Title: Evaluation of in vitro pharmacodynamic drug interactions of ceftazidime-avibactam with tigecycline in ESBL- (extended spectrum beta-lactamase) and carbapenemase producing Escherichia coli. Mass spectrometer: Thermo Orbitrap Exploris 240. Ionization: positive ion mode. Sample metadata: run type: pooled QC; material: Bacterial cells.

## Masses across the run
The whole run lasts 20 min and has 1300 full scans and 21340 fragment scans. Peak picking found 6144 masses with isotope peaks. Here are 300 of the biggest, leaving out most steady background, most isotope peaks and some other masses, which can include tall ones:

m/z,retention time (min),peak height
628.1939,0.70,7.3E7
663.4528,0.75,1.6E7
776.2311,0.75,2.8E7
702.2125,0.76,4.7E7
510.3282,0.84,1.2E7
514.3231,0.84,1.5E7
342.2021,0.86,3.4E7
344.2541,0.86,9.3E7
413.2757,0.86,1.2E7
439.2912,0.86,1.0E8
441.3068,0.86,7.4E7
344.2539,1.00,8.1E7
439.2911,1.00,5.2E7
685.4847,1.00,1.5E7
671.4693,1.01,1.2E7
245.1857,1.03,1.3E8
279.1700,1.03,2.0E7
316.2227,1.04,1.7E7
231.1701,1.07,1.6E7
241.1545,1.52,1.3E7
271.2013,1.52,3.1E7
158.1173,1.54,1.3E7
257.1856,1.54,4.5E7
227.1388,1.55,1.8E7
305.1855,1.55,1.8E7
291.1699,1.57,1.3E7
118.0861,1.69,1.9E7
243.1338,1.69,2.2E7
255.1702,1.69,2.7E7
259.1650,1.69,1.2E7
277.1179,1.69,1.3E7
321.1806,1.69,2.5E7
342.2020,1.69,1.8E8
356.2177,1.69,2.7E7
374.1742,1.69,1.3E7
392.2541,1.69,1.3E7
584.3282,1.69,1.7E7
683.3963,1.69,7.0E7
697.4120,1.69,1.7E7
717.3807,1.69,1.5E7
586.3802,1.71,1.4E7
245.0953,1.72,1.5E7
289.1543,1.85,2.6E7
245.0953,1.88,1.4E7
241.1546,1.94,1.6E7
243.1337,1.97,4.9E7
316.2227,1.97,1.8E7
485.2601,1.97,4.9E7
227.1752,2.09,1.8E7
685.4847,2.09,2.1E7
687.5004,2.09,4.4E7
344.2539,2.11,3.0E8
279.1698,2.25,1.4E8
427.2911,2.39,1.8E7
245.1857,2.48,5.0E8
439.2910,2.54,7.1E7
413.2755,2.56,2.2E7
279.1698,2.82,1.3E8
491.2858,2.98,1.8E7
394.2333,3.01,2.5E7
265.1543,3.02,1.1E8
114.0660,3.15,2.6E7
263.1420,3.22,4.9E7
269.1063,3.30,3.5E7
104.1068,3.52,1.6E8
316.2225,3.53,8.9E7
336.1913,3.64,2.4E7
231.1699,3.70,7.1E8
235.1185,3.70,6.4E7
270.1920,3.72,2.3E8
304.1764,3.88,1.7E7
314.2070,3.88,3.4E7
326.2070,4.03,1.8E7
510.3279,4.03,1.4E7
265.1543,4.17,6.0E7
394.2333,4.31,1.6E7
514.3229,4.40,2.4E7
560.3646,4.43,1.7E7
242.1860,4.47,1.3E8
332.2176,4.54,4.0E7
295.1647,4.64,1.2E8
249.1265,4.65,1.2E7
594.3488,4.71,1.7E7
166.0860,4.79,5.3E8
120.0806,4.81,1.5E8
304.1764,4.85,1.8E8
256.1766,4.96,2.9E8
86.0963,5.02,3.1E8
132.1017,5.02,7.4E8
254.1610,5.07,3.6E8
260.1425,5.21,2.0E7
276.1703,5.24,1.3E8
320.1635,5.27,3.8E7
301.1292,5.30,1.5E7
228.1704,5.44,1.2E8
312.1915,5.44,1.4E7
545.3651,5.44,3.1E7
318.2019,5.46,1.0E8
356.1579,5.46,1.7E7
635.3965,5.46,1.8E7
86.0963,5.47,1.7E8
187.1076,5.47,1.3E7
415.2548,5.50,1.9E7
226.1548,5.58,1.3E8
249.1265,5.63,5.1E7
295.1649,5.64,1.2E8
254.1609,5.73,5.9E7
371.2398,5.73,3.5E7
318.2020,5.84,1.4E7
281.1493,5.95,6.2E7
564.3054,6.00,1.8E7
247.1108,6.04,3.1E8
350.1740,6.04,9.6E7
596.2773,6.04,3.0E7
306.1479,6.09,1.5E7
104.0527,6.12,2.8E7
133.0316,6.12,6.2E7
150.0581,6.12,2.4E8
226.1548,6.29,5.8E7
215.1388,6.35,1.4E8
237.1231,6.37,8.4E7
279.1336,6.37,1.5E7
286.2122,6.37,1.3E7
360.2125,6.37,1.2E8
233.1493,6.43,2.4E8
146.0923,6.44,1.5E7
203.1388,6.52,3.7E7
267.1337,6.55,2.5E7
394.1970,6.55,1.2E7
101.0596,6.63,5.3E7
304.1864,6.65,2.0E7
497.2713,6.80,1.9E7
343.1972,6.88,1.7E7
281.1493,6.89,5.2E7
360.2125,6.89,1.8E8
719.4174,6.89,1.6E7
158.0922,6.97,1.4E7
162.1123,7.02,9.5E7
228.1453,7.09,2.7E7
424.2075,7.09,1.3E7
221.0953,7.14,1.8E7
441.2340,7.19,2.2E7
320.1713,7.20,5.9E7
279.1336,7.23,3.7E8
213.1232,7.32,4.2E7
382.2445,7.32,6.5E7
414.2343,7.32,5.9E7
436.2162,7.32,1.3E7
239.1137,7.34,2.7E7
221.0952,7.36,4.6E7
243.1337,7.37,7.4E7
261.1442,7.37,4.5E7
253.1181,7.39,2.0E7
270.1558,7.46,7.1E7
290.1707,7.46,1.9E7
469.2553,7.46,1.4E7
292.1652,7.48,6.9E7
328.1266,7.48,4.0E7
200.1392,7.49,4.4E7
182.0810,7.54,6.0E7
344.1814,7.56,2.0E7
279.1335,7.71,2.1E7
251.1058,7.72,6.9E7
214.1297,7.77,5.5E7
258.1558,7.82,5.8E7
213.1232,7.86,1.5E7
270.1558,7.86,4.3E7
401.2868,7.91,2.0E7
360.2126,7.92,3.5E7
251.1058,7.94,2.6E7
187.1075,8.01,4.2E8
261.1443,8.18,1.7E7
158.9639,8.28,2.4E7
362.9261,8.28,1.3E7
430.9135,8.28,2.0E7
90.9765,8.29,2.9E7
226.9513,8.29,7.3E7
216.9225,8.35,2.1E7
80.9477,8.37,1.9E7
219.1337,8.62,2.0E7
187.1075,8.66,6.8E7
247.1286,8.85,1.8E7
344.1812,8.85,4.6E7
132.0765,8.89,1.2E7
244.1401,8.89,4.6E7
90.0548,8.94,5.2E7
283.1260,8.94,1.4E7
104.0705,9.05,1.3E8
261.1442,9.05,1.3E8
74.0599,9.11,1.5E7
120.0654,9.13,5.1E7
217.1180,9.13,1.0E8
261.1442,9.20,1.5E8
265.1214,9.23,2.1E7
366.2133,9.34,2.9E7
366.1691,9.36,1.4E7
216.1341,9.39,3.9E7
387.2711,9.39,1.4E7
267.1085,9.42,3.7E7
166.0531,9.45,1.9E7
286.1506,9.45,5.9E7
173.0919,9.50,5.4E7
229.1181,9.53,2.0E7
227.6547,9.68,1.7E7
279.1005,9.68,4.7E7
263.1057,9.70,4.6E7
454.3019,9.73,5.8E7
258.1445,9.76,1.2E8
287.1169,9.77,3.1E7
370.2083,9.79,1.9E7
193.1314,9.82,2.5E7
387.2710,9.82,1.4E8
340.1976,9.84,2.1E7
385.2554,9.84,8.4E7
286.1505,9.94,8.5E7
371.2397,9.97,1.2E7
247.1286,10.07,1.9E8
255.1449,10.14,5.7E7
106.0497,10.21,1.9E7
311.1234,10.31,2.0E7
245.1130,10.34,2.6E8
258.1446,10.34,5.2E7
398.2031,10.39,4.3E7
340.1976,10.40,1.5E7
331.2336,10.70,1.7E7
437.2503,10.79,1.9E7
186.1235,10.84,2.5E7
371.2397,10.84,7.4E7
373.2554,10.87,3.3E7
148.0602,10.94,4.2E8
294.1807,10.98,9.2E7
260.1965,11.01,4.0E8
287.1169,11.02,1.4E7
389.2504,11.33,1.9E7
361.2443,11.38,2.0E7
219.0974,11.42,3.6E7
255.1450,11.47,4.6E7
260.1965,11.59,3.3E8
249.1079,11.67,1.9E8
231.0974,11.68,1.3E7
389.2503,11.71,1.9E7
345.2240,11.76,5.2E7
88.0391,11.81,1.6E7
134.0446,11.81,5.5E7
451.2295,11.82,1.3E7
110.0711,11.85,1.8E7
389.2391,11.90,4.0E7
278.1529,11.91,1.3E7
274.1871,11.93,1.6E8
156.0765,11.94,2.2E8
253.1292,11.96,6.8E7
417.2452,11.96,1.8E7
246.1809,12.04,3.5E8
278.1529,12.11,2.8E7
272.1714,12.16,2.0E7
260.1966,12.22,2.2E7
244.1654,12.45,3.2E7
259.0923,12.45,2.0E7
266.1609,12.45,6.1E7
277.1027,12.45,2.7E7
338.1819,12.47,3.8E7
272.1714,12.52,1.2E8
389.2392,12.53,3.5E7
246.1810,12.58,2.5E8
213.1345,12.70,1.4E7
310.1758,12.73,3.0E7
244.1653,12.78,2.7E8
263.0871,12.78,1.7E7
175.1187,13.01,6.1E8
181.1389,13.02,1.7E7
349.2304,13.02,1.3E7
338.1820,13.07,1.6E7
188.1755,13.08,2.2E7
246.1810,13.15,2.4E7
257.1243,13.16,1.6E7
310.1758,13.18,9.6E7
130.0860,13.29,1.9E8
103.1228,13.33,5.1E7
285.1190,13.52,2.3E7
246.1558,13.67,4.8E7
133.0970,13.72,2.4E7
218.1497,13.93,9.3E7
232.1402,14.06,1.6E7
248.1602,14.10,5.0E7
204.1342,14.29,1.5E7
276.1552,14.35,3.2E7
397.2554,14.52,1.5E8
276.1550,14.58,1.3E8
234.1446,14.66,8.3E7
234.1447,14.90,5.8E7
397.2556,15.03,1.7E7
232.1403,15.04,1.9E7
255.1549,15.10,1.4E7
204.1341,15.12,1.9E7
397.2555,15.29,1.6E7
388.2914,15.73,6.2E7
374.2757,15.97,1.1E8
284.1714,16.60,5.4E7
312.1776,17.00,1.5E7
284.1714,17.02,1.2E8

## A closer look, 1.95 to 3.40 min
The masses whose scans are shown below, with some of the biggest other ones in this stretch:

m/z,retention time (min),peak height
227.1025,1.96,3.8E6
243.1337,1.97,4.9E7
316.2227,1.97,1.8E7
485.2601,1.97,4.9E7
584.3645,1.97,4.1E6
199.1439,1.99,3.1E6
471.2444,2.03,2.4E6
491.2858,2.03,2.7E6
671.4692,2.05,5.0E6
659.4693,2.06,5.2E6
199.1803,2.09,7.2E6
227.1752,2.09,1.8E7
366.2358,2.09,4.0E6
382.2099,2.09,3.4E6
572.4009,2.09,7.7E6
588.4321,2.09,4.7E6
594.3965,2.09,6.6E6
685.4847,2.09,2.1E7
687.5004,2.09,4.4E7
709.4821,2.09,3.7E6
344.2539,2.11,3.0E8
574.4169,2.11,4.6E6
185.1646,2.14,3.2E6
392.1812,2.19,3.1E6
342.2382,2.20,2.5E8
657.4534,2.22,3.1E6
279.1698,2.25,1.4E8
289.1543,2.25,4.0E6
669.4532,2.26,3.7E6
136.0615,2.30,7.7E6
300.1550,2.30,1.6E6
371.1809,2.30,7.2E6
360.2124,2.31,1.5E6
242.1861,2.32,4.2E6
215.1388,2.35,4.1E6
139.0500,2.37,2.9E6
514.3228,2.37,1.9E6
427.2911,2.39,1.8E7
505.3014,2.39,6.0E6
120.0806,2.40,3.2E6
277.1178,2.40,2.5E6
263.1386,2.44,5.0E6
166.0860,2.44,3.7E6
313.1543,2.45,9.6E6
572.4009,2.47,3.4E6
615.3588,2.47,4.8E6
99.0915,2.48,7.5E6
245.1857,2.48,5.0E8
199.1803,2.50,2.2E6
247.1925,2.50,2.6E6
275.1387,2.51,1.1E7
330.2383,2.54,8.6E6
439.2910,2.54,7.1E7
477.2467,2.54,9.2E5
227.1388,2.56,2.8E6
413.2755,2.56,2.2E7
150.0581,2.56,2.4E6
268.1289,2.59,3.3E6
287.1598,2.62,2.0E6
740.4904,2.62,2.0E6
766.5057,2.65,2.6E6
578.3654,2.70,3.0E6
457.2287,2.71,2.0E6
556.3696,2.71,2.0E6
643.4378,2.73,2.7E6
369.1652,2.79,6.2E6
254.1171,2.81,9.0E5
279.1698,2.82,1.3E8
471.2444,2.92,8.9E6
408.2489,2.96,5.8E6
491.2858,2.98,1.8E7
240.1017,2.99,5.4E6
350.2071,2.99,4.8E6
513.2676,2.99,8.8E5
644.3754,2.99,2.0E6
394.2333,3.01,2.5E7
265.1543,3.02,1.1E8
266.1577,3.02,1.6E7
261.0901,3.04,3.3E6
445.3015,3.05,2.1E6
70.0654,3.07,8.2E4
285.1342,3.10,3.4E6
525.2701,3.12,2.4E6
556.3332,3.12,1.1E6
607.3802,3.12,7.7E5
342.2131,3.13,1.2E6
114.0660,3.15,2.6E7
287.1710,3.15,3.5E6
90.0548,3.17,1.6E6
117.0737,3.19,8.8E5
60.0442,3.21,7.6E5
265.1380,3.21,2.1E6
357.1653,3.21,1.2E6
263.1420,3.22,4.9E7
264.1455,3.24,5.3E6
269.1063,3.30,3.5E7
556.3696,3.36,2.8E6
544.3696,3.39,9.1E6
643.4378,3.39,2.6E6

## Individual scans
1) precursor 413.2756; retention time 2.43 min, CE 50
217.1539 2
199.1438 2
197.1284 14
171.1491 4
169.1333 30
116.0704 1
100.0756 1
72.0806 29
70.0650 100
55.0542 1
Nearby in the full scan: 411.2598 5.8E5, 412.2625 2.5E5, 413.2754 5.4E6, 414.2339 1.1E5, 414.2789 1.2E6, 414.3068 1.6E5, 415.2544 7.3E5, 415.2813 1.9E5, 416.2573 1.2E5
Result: C20H37N4O5+; most likely C20H36N4O5 as [M+H]+. No structure assigned. Likely class: Polypeptides.
Ranked candidates for C20H36N4O5 [M+H]+:
CC(C)C(NC(=O)C(NC(=O)C(NC(=O)C1CCCN1)C(C)C)C(C)C)C(=O)O (in silico): 20%
something else: 80%
Peak assignments:
197.1284: C10H17N2O2+
171.1491: C9H19N2O+
169.1333: C9H17N2O+
72.0806: C4H10N+
70.0650: C4H8N+

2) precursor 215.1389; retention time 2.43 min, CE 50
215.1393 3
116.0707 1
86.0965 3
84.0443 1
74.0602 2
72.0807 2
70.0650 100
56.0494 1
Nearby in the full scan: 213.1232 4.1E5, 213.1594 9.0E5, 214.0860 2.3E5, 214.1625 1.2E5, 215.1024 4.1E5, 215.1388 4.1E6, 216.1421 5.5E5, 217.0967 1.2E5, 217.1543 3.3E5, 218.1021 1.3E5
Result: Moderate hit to H-Pro-Val-OH, CC(C)C(NC(=O)C1CCCN1)C(=O)O; C10H18N2O3 as [M+H]+. The formula is firmer than the structure.
Peak assignments:
215.1393: C10H19N2O3+ (precursor)
116.0707: C5H10NO2+
86.0965: C5H12N+
84.0443: C4H6NO+
74.0602: C3H8NO+
72.0807: C4H10N+
70.0650: C4H8N+

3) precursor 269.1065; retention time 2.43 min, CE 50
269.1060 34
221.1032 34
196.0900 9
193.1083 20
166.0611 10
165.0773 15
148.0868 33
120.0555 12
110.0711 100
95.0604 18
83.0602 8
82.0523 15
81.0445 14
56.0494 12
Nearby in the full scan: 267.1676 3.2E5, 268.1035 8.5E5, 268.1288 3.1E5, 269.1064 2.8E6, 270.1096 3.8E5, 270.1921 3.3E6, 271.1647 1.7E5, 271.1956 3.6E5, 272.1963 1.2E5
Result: C11H17N4O2S+; most likely C11H16N4O2S as [M+H]+. No structure assigned.
Ranked candidates for C11H16N4O2S [M+H]+:
CSCCC1NC(=O)C(Cc2cnc[nH]2)NC1=O (in silico): 17%
something else: 83%
Peak assignments:
269.1060: C11H17N4O2S+ (precursor)
221.1032: C10H13N4O2+
196.0900: C9H14N3S+
193.1083: C9H13N4O+
166.0611: C7H8N3O2+
165.0773: C7H9N4O+
148.0868: C8H10N3+
120.0555: C6H6N3+
110.0711: C5H8N3+
95.0604: C5H7N2+
83.0602: C4H7N2+
81.0445: C4H5N2+
56.0494: C3H6N+

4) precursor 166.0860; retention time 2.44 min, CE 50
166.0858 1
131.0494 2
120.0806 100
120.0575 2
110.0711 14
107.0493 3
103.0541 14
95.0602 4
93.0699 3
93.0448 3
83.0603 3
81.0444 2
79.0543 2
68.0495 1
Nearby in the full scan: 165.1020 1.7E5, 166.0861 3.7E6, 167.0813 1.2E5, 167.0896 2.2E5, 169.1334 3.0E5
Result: Composition C9H12NO2+; not identified further. May be an in-source fragment.
Peak assignments:
166.0858: C9H12NO2+ (precursor)
120.0806: C8H10N+
103.0541: C8H7+

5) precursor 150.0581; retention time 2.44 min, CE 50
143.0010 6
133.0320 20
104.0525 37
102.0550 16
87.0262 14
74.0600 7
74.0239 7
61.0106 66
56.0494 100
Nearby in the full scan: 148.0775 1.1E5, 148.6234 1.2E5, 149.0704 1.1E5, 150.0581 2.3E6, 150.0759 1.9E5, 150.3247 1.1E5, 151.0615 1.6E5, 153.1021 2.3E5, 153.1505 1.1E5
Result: [M+H]+ of Methionine (C5H11NO2S); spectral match. CSCCC(N)C(=O)O.
Peak assignments:
133.0320: C5H9O2S+
104.0525: C4H10NS+
102.0550: C4H8NO2+
87.0262: C4H7S+
74.0600: C3H8NO+
74.0239: C2H4NO2+
61.0106: C2H5S+
56.0494: C3H6N+

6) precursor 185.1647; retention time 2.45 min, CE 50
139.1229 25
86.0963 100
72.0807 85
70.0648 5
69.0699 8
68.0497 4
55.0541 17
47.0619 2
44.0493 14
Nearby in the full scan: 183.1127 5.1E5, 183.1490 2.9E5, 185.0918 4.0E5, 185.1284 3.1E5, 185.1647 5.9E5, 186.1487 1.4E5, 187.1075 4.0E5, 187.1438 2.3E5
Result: Composition C10H21N2O+; not identified further. Likely class: Carboxylic acids and derivatives.
Peak assignments:
139.1229: C8H15N2+
86.0963: C5H12N+
72.0807: C4H10N+
70.0648: C4H8N+
69.0699: C5H9+
55.0541: C4H7+
44.0493: C2H6N+

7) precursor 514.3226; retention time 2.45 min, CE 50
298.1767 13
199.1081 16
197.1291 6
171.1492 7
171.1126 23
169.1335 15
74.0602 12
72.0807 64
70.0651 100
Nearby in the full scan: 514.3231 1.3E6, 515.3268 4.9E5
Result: C24H44N5O7+; most likely C24H43N5O7 as [M+H]+. No structure assigned. Likely class: Polypeptides.
Ranked candidates for C24H43N5O7 [M+H]+:
CC(C)C(NC(=O)C(NC(=O)C(NC(=O)C1CCCN1C(=O)C(N)C(C)O)C(C)C)C(C)C)C(=O)O (in silico): 22%
something else: 78%
Peak assignments:
298.1767: C14H24N3O4+
199.1081: C9H15N2O3+
197.1291: C10H17N2O2+
171.1492: C9H19N2O+
171.1126: C8H15N2O2+
169.1335: C9H17N2O+
74.0602: C3H8NO+
72.0807: C4H10N+
70.0651: C4H8N+

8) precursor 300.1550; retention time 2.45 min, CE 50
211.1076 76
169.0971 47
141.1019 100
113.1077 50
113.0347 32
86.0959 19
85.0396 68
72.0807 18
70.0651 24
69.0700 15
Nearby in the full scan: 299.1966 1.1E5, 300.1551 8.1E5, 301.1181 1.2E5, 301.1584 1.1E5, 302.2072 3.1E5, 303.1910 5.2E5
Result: C13H22N3O5+; most likely C13H21N3O5 as [M+H]+. No structure assigned. Likely class: Carboxylic acids and derivatives.
Peak assignments:
211.1076: C10H15N2O3+
169.0971: C8H13N2O2+
141.1019: C7H13N2O+
113.1077: C6H13N2+
113.0347: C4H5N2O2+
86.0959: C5H12N+
85.0396: C3H5N2O+
72.0807: C4H10N+
70.0651: C4H8N+
69.0700: C5H9+

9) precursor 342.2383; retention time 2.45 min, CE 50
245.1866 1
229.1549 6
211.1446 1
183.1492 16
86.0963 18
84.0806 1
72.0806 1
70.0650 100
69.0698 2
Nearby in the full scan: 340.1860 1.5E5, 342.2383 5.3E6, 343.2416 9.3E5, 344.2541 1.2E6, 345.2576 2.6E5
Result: Neutral formula C17H31N3O4 ([M+H]+); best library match diprotin A, SMILES CCC(C)C(N)C(=O)N1CCCC1C(=O)NC(C(=O)O)C(C)CC. Stereochemistry is not determined. (Carboxylic acids and derivatives).
Peak assignments:
229.1549: C11H21N2O3+
211.1446: C11H19N2O2+
183.1492: C10H19N2O+
86.0963: C5H12N+
70.0650: C4H8N+
69.0698: C5H9+

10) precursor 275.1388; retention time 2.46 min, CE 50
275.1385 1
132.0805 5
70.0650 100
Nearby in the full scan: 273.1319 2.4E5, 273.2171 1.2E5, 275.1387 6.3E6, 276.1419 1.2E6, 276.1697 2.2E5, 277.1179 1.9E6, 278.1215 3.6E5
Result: C15H19N2O3+; most likely C15H18N2O3 as [M+H]+. No structure assigned. Likely class: Carboxylic acids and derivatives.
Ranked candidates for C15H18N2O3 [M+H]+:
O=C(O)C1Cc2ccccc2CN1C(=O)C1CCCN1: 15%
something else: 85%
Peak assignments:
275.1385: C15H19N2O3+ (precursor)
132.0805: C9H10N+
70.0650: C4H8N+

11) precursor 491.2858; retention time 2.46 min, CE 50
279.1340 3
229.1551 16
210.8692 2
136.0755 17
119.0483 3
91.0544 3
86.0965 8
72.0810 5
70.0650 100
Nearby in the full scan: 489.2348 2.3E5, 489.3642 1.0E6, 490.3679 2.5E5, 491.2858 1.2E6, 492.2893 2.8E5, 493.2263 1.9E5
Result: C25H39N4O6+; most likely C25H38N4O6 as [M+H]+. No structure assigned. Likely class: Polypeptides.
Ranked candidates for C25H38N4O6 [M+H]+:
CC(C)CC(NC(=O)C(N)C(C)C)C(=O)N1CCCC1C(=O)NC(Cc1ccc(O)cc1)C(=O)O (in silico): 7%
CCC(C)C(NC(=O)C(N)C(C)C)C(=O)N1CCCC1C(=O)NC(Cc1ccc(O)cc1)C(=O)O (in silico): 5%
something else: 88%
Peak assignments:
229.1551: C11H21N2O3+
136.0755: C8H10NO+
86.0965: C5H12N+
72.0810: C4H10N+
70.0650: C4H8N+

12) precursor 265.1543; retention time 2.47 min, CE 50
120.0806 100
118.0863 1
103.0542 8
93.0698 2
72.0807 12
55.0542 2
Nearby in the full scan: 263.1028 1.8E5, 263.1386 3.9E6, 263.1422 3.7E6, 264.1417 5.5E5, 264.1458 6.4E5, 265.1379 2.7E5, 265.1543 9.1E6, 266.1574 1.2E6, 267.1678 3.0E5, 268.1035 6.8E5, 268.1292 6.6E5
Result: Composition C14H21N2O3+; not identified further. Likely class: Carboxylic acids and derivatives.
Peak assignments:
120.0806: C8H10N+
103.0542: C8H7+
72.0807: C4H10N+

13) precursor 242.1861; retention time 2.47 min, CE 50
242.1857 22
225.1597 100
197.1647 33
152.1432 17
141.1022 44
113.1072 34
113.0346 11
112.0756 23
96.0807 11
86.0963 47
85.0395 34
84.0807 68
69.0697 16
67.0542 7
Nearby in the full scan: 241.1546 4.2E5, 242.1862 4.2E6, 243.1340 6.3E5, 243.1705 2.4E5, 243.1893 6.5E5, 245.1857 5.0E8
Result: C12H24N3O2+; most likely C12H23N3O2 as [M+H]+. No structure assigned.
Ranked candidates for C12H23N3O2 [M+H]+:
3-(4-aminobutyl)-6-(2-methylpropyl)piperazine-2,5-dione, CC(C)CC1NC(=O)C(CCCCN)NC1=O: 34%
3-(4-aminobutyl)-6-[(2S)-butan-2-yl]piperazine-2,5-dione, CCC(C)C1NC(=O)C(CCCCN)NC1=O (in silico): 12%
something else: 54%
Peak assignments:
242.1857: C12H24N3O2+ (precursor)
225.1597: C12H21N2O2+
197.1647: C11H21N2O+
152.1432: C10H18N+
141.1022: C7H13N2O+
113.1072: C6H13N2+
113.0346: C4H5N2O2+
112.0756: C6H10NO+
96.0807: C6H10N+
86.0963: C5H12N+
85.0395: C3H5N2O+
84.0807: C5H10N+
69.0697: C5H9+
67.0542: C5H7+

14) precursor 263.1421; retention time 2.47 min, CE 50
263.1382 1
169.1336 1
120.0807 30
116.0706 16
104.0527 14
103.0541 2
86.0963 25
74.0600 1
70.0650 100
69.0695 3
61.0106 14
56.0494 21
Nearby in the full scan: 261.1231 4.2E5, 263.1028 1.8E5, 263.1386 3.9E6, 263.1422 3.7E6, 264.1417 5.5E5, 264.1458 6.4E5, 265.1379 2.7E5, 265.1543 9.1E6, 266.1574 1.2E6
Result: C11H23N2O3S+; most likely C11H22N2O3S as [M+H]+. No structure assigned. Likely class: Carboxylic acids and derivatives.
Ranked candidates for C11H22N2O3S [M+H]+:
methionylisoleucine, CCC(C)C(NC(=O)C(N)CCSC)C(=O)O: 42%
something else: 58%
Peak assignments:
120.0807: C8H10N+
116.0706: C5H10NO2+
104.0527: C4H10NS+
86.0963: C5H12N+
70.0650: C4H8N+
61.0106: C2H5S+
56.0494: C3H6N+

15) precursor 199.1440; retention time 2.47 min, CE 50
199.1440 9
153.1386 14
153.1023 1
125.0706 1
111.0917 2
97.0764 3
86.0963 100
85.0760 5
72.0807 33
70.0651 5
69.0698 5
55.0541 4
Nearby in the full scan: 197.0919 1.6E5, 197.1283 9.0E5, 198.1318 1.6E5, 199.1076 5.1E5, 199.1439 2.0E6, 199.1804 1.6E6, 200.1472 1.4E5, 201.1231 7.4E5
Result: Composition C10H19N2O2+; not identified further.
Ranked candidates for C10H18N2O2 [M+H]+:
3,6-Diisopropylpiperazine-2,5-dione, CC(C)C1NC(=O)C(C(C)C)NC1=O: 22%
3-propan-2-yl-6-propylpiperazine-2,5-dione, CCCC1NC(=O)C(C(C)C)NC1=O: 14%
something else: 64%
Peak assignments:
199.1440: C10H19N2O2+ (precursor)
153.1386: C9H17N2+
86.0963: C5H12N+
85.0760: C4H9N2+
72.0807: C4H10N+
70.0651: C4H8N+
69.0698: C5H9+

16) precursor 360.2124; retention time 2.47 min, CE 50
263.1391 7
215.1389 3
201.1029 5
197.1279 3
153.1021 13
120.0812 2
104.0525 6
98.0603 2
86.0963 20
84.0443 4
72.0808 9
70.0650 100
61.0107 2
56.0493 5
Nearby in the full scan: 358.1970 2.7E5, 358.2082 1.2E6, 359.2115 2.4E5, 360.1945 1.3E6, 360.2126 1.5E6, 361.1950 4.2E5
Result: C16H30N3O6+; most likely C16H29N3O6 as [M+H]+. No structure assigned.
Peak assignments:
263.1391: C14H19N2O3+
153.1021: C8H13N2O+
86.0963: C5H12N+
84.0443: C4H6NO+
72.0808: C4H10N+
70.0650: C4H8N+
56.0493: C3H6N+

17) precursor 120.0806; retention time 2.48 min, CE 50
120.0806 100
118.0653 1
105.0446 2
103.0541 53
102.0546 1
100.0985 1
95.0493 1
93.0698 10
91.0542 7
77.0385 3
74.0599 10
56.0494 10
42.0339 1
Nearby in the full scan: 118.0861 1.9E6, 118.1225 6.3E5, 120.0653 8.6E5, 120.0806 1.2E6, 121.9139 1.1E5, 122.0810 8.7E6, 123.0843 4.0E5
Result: Composition C8H10N+; not identified further.
Peak assignments:
120.0806: C8H10N+ (precursor)
103.0541: C8H7+
93.0698: C7H9+
91.0542: C7H7+
77.0385: C6H5+
56.0494: C3H6N+

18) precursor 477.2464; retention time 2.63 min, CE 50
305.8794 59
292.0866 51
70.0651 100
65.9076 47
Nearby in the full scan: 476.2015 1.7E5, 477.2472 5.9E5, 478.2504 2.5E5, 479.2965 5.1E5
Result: Composition C22H38KN4O5+; not identified further. This ion alone may not settle the call. Much of the strong signal is not assigned to this ion.

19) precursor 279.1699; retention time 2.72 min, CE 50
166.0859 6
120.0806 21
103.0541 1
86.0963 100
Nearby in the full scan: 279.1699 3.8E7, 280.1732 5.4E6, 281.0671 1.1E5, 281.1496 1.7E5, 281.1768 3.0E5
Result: Tentatively H-Leu-Phe-OH, CC(C)CC(N)C(=O)NC(Cc1ccccc1)C(=O)O or a related isomer (C15H22N2O3, [M+H]+). Likely class: Carboxylic acids and derivatives.
Peak assignments:
166.0859: C9H12NO2+
120.0806: C8H10N+
86.0963: C5H12N+

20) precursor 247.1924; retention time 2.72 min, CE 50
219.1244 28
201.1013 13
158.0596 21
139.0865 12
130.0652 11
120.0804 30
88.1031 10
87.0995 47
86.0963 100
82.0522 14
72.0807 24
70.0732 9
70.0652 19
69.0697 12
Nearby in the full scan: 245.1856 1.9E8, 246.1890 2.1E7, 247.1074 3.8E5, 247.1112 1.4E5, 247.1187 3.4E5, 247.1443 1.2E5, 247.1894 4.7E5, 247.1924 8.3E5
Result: C12H25N2O3+; most likely C12H24N2O3 as [M+H]+. No structure assigned. What was isolated is the M+2 isotope of that ion. The spectrum may be mixed.

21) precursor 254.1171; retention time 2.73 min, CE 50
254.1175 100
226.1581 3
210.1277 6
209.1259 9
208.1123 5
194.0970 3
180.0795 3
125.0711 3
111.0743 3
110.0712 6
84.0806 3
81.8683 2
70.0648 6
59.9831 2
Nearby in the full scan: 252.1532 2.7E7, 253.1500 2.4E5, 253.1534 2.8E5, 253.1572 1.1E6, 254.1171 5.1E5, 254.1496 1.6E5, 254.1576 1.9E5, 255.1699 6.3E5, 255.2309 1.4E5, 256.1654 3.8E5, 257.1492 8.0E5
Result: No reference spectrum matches. Formula: undetermined. Mass differences fit CO2 to 210.1277, CH2O2 to 208.1123, C2H4O2 to 194.0970. By mass alone: 110.0712 C5H8N3+, 84.0806 C5H10N+, 70.0648 C4H8N+. Commonly read as 110.0712 (histidine immonium), 84.0806 (lysine or pipecolate immonium), 70.0648 (proline immonium), though other structures fit.

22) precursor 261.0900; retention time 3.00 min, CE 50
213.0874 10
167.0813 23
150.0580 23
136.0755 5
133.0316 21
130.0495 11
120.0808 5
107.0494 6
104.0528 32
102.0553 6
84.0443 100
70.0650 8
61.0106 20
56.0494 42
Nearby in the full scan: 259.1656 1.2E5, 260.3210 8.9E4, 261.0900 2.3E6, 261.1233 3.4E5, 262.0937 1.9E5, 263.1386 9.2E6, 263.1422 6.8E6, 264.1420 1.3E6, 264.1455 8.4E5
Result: Tentatively PyroGlu-Met, CSCCC(NC(=O)C1CCC(=O)N1)C(=O)O or a related isomer (C10H16N2O4S, [M+H]+). Likely class: Carboxylic acids and derivatives.
Ranked candidates for C10H16N2O4S [M+H]+:
PyroGlu-Met, CSCCC(NC(=O)C1CCC(=O)N1)C(=O)O: 24%
something else: 76%
Peak assignments:
213.0874: C9H13N2O4+
167.0813: C8H11N2O2+
150.0580: C5H12NO2S+
136.0755: C8H10NO+
133.0316: C5H9O2S+
130.0495: C5H8NO3+
120.0808: C8H10N+
107.0494: C7H7O+
104.0528: C4H10NS+
102.0553: C4H8NO2+
84.0443: C4H6NO+
70.0650: C4H8N+
61.0106: C2H5S+
56.0494: C3H6N+

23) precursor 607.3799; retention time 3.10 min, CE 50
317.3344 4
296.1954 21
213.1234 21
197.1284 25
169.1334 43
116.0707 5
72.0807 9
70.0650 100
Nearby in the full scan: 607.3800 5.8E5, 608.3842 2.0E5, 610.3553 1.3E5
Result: Tentatively CC(C)C(NC(=O)C1CCCN1)C(=O)NC(C(=O)NC(C(=O)N1CCCC1C(=O)N1CCCC1C(=O)O)C(C)C)C(C)C or a related isomer (C30H50N6O7, [M+H]+). Likely class: Polypeptides.
Peak assignments:
296.1954: C13H24N6O2+•
213.1234: C10H17N2O3+
197.1284: C10H17N2O2+
169.1334: C9H17N2O+
116.0707: C5H10NO2+
72.0807: C4H10N+
70.0650: C4H8N+

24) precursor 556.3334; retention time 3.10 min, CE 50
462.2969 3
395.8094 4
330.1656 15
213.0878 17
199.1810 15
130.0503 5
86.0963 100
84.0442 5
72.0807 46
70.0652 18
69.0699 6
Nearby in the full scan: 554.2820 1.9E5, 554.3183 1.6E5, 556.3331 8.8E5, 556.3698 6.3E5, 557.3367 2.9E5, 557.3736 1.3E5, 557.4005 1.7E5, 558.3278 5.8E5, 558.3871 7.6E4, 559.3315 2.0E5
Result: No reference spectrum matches. Formula: undetermined. By mass alone: 86.0963 C5H12N+, 84.0442 C4H6NO+, 72.0807 C4H10N+, 70.0652 C4H8N+, 69.0699 C5H9+. Commonly read as 86.0963 (leucine or isoleucine immonium), 70.0652 (proline immonium), though other structures fit.

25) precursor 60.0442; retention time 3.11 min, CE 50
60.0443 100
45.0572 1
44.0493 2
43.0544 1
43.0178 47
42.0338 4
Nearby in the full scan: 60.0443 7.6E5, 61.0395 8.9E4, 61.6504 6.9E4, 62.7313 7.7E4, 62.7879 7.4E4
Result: Composition C2H6NO+; not identified further. Likely class: Carboximidic acids and derivatives. May be an in-source fragment.
Peak assignments:
60.0443: C2H6NO+ (precursor)
43.0178: C2H3O+
42.0338: C2H4N+

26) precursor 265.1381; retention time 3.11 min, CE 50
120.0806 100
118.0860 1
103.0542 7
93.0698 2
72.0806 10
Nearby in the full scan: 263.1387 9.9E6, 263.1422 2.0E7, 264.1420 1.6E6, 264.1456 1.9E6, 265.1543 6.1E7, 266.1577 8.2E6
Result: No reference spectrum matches. Formula: undetermined. By mass alone: 120.0806 C8H10N+, 103.0542 C8H7+, 72.0806 C4H10N+. Commonly read as 120.0806 (phenylalanine immonium), though other structures fit. The spectrum may be mixed.

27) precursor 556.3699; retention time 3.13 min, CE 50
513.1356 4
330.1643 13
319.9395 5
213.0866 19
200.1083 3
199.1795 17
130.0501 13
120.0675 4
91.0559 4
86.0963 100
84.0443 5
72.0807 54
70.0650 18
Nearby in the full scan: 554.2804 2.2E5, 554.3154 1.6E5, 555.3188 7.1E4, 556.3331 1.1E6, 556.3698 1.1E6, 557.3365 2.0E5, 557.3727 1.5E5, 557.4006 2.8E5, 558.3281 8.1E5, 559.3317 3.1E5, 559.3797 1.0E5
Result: Tentative composition C27H50N5O7+.
Peak assignments:
213.0866: C9H13N2O4+
199.1795: C11H23N2O+
130.0501: C5H8NO3+
86.0963: C5H12N+
84.0443: C4H6NO+
72.0807: C4H10N+
70.0650: C4H8N+

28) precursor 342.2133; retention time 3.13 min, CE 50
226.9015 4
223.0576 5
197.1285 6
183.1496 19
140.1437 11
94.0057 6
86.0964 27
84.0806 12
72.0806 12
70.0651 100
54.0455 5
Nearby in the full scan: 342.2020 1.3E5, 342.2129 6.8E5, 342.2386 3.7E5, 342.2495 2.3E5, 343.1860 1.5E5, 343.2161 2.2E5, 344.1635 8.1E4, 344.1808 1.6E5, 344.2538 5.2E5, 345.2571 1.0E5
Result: Tentative composition C15H28N5O4+. The spectrum may be mixed.
Peak assignments:
197.1285: C10H17N2O2+
183.1496: C10H19N2O+
140.1437: C9H18N+
86.0964: C5H12N+
84.0806: C5H10N+
72.0806: C4H10N+
70.0651: C4H8N+

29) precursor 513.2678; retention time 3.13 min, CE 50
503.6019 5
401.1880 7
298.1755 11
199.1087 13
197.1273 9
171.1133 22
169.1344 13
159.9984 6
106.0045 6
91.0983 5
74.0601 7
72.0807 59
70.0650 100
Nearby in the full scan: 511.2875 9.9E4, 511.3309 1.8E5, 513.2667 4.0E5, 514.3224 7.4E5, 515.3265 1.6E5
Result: C25H38N4NaO6+; most likely C25H38N4O6 as [M+Na]+. No structure assigned. This scan alone may not settle the call.
Peak assignments:
298.1755: C14H24N3O4+
199.1087: C12H16NaO+
197.1273: C10H17N2O2+
169.1344: C9H17N2O+
159.9984: C3H2N3O5+
74.0601: C3H8NO+
72.0807: C4H10N+
70.0650: C4H8N+

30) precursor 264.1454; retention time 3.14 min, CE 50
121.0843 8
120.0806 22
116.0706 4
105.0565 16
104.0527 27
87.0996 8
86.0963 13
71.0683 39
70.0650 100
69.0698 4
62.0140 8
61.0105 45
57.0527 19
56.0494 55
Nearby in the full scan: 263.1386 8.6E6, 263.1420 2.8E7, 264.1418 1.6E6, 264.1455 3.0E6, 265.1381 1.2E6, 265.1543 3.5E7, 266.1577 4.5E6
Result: C11H23N2O3S+; most likely C11H22N2O3S as [M+H]+. No structure assigned. Likely class: Carboxylic acids and derivatives. What was isolated is the M+1 isotope of that ion.

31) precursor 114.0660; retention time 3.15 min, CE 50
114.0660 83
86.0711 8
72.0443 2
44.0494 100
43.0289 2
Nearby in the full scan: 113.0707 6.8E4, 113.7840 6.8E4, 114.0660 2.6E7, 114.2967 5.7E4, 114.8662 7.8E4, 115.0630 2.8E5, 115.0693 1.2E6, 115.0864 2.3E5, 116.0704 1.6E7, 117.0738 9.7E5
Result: Likely Creatinine, CN1CC(=O)NC1=N (C4H7N3O, [M+H]+).
Ranked candidates for C4H7N3O [M+H]+:
Creatinine, CN1CC(=O)NC1=N: 71%
something else: 29%
Peak assignments:
114.0660: C4H8N3O+ (precursor)
86.0711: C3H8N3+
44.0494: C2H6N+

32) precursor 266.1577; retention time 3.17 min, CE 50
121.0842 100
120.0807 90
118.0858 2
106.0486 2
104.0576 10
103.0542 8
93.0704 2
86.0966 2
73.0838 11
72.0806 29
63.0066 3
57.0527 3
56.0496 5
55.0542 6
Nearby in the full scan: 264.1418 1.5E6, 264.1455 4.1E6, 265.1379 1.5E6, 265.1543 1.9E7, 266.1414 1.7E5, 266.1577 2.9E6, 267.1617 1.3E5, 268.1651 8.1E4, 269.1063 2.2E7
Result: Composition C14H21N2O3+; not identified further. What was isolated is the M+1 isotope of that ion.

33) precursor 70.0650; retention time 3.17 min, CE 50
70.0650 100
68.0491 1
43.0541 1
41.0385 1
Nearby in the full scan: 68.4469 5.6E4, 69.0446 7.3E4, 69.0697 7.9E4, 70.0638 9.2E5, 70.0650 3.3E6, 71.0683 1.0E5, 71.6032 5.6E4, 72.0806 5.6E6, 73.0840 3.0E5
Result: Elutes with scan 23, which has this ion among its fragments, so it may be a piece formed before the scan. From this scan alone: Composition C4H8N+; not identified further. May be an in-source fragment.
Peak assignments:
70.0650: C4H8N+ (precursor)
43.0541: C3H7+
41.0385: C3H5+

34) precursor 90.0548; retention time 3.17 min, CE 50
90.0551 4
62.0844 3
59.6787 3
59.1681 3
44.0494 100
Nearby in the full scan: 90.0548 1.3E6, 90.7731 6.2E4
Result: Composition C3H8NO2+; not identified further. May be an in-source fragment.
Peak assignments:
90.0551: C3H8NO2+ (precursor)
44.0494: C2H6N+

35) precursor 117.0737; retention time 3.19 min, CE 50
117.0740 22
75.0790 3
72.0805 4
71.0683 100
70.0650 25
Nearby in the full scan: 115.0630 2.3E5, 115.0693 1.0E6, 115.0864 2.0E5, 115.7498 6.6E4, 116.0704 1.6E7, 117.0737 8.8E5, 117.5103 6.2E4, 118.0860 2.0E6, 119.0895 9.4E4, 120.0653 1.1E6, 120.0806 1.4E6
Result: Composition C5H10NO2+; not identified further. What was isolated is the M+1 isotope of that ion.

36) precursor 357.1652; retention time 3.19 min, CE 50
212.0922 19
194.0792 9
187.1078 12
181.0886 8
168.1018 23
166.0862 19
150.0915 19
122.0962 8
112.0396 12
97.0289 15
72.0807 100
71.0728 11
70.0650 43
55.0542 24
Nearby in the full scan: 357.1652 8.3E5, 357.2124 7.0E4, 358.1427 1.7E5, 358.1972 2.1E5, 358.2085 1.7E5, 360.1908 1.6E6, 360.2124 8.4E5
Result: Tentative composition C16H25N2O7+.
Peak assignments:
212.0922: C10H14NO4+
187.1078: C8H15N2O3+
168.1018: C9H14NO2+
166.0862: C9H12NO2+
150.0915: C9H12NO+
122.0962: C8H12N+
112.0396: C5H6NO2+
97.0289: C5H5O2+
72.0807: C4H10N+
70.0650: C4H8N+
55.0542: C4H7+

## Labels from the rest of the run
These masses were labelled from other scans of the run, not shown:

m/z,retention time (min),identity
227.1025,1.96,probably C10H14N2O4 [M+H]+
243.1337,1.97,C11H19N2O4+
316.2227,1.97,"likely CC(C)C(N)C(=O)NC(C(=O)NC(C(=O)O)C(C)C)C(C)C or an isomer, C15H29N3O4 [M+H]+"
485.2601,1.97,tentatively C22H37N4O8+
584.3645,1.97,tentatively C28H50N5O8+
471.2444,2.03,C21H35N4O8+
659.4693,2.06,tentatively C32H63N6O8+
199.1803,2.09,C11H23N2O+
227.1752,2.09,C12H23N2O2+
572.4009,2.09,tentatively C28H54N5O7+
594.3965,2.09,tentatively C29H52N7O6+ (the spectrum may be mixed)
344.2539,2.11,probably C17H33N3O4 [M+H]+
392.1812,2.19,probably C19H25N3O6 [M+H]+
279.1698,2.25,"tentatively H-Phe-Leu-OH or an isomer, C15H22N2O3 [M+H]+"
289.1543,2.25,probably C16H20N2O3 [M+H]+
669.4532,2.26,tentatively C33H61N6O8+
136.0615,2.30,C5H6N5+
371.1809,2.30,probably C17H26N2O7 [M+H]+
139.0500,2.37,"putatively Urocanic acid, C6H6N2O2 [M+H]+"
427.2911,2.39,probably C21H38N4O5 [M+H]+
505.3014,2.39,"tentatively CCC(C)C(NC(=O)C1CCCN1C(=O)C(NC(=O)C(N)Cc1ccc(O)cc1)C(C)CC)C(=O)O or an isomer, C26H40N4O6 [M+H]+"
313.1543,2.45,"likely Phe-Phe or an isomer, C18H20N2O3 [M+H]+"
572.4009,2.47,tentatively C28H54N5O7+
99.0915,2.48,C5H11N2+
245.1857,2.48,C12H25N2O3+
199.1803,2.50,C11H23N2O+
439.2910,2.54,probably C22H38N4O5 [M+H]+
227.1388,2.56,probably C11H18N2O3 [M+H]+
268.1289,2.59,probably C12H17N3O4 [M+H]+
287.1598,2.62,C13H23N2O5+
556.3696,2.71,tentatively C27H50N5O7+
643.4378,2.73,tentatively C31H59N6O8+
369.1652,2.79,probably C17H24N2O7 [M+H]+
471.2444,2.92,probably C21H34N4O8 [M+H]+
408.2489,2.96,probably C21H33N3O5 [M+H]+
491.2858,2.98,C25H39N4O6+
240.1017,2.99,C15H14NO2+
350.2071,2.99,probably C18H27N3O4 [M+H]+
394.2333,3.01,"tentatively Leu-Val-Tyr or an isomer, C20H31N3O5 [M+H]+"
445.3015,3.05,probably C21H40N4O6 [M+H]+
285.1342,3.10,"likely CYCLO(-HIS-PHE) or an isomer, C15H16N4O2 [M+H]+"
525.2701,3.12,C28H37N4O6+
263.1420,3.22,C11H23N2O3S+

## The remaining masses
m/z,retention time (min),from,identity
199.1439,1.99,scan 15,C10H19N2O2+
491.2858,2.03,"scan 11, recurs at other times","probably C25H38N4O6 [M+H]+ (perhaps background, or a peak's tail)"
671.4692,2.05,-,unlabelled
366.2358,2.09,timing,probably [M+Na]+ of the molecule that gives 344.2539 (C17H33N3O4)
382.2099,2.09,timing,probably [M+K]+ of the molecule that gives 344.2539 (C17H33N3O4)
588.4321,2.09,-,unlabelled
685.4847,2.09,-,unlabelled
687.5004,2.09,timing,probably [2M+H]+ of the molecule that gives 344.2539 (C17H33N3O4)
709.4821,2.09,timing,probably [2M+Na]+ of the molecule that gives 344.2539 (C17H33N3O4)
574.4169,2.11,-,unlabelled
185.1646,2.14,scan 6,C10H21N2O+
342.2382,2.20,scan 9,"putatively diprotin A or an isomer, C17H31N3O4 [M+H]+"
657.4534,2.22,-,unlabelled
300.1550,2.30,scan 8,probably C13H21N3O5 [M+H]+
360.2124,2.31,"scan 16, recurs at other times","probably C16H29N3O6 [M+H]+ (perhaps background, or a peak's tail)"
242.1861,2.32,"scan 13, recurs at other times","probably C12H23N3O2 [M+H]+ (perhaps background, or a peak's tail)"
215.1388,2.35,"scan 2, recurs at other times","tentatively H-Pro-Val-OH or an isomer, C10H18N2O3 [M+H]+ (perhaps background, or a peak's tail)"
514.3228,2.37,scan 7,probably C24H43N5O7 [M+H]+
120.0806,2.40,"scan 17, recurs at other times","C8H10N+ (perhaps background, or a peak's tail)"
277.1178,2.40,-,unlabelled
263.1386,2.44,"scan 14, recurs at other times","probably C11H22N2O3S [M+H]+ (perhaps background, or a peak's tail)"
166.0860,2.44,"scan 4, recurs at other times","C9H12NO2+ (perhaps background, or a peak's tail)"
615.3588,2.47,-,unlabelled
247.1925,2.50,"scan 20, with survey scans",probably an isotope peak of 245.1857
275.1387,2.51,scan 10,probably C15H18N2O3 [M+H]+
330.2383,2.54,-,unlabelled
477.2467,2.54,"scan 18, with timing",probably [M+K]+ of the molecule that gives 439.2910 (C22H38N4O5)
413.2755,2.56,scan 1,probably C20H36N4O5 [M+H]+
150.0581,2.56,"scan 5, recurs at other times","putatively Methionine, C5H11NO2S [M+H]+ (perhaps background, or a peak's tail)"
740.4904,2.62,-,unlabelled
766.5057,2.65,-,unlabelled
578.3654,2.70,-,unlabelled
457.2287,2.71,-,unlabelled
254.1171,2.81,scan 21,unlabelled
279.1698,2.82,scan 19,"tentatively H-Leu-Phe-OH or an isomer, C15H22N2O3 [M+H]+"
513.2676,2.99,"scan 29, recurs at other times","probably C25H38N4O6 [M+Na]+ (perhaps background, or a peak's tail)"
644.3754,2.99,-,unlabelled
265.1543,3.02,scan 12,C14H21N2O3+
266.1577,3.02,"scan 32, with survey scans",probably an isotope peak of 265.1543
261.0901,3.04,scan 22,"tentatively PyroGlu-Met or an isomer, C10H16N2O4S [M+H]+"
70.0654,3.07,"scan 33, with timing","C4H8N+, probably an in-source fragment of the molecule that gives 607.3802 (C30H50N6O7)"
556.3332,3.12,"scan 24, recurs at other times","unlabelled (perhaps background, or a peak's tail)"
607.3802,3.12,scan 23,"tentatively CC(C)C(NC(=O)C1CCCN1)C(=O)NC(C(=O)NC(C(=O)N1CCCC1C(=O)N1CCCC1C(=O)O)C(C)C)C(C)C or an isomer, C30H50N6O7 [M+H]+"
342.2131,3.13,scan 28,tentatively C15H28N5O4+ (the spectrum may be mixed)
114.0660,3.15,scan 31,"likely Creatinine, C4H7N3O [M+H]+"
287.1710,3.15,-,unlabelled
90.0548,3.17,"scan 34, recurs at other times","C3H8NO2+ (perhaps background, or a peak's tail)"
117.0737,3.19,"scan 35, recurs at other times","perhaps an isotope peak of C5H10NO2+ (perhaps background, or a peak's tail)"
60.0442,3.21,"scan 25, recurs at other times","C2H6NO+ (perhaps background, or a peak's tail)"
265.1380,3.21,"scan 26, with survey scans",probably an isotope peak of 263.1420
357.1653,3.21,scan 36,tentatively C16H25N2O7+
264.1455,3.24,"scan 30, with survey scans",probably an isotope peak of 263.1420
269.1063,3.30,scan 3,probably C11H16N4O2S [M+H]+
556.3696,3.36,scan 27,tentatively C27H50N5O7+
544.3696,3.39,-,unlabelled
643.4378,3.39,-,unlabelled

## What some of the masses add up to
- At 2.11 min, 5 masses probably come from one molecule, C17H33N3O4: 344.2539 [M+H]+, 366.2358 [M+Na]+, 382.2099 [M+K]+, 687.5004 [2M+H]+ and 709.4821 [2M+Na]+.
- At 2.54 min, 2 masses probably come from one molecule, C22H38N4O5: 439.2910 [M+H]+ and 477.2467 [M+K]+.
- At 3.12 min, 2 masses probably come from one molecule, tentatively CC(C)C(NC(=O)C1CCCN1)C(=O)NC(C(=O)NC(C(=O)N1CCCC1C(=O)N1CCCC1C(=O)O)C(C)C)C(C)C or an isomer (C30H50N6O7): 607.3802 [M+H]+ and 70.0654 fragment.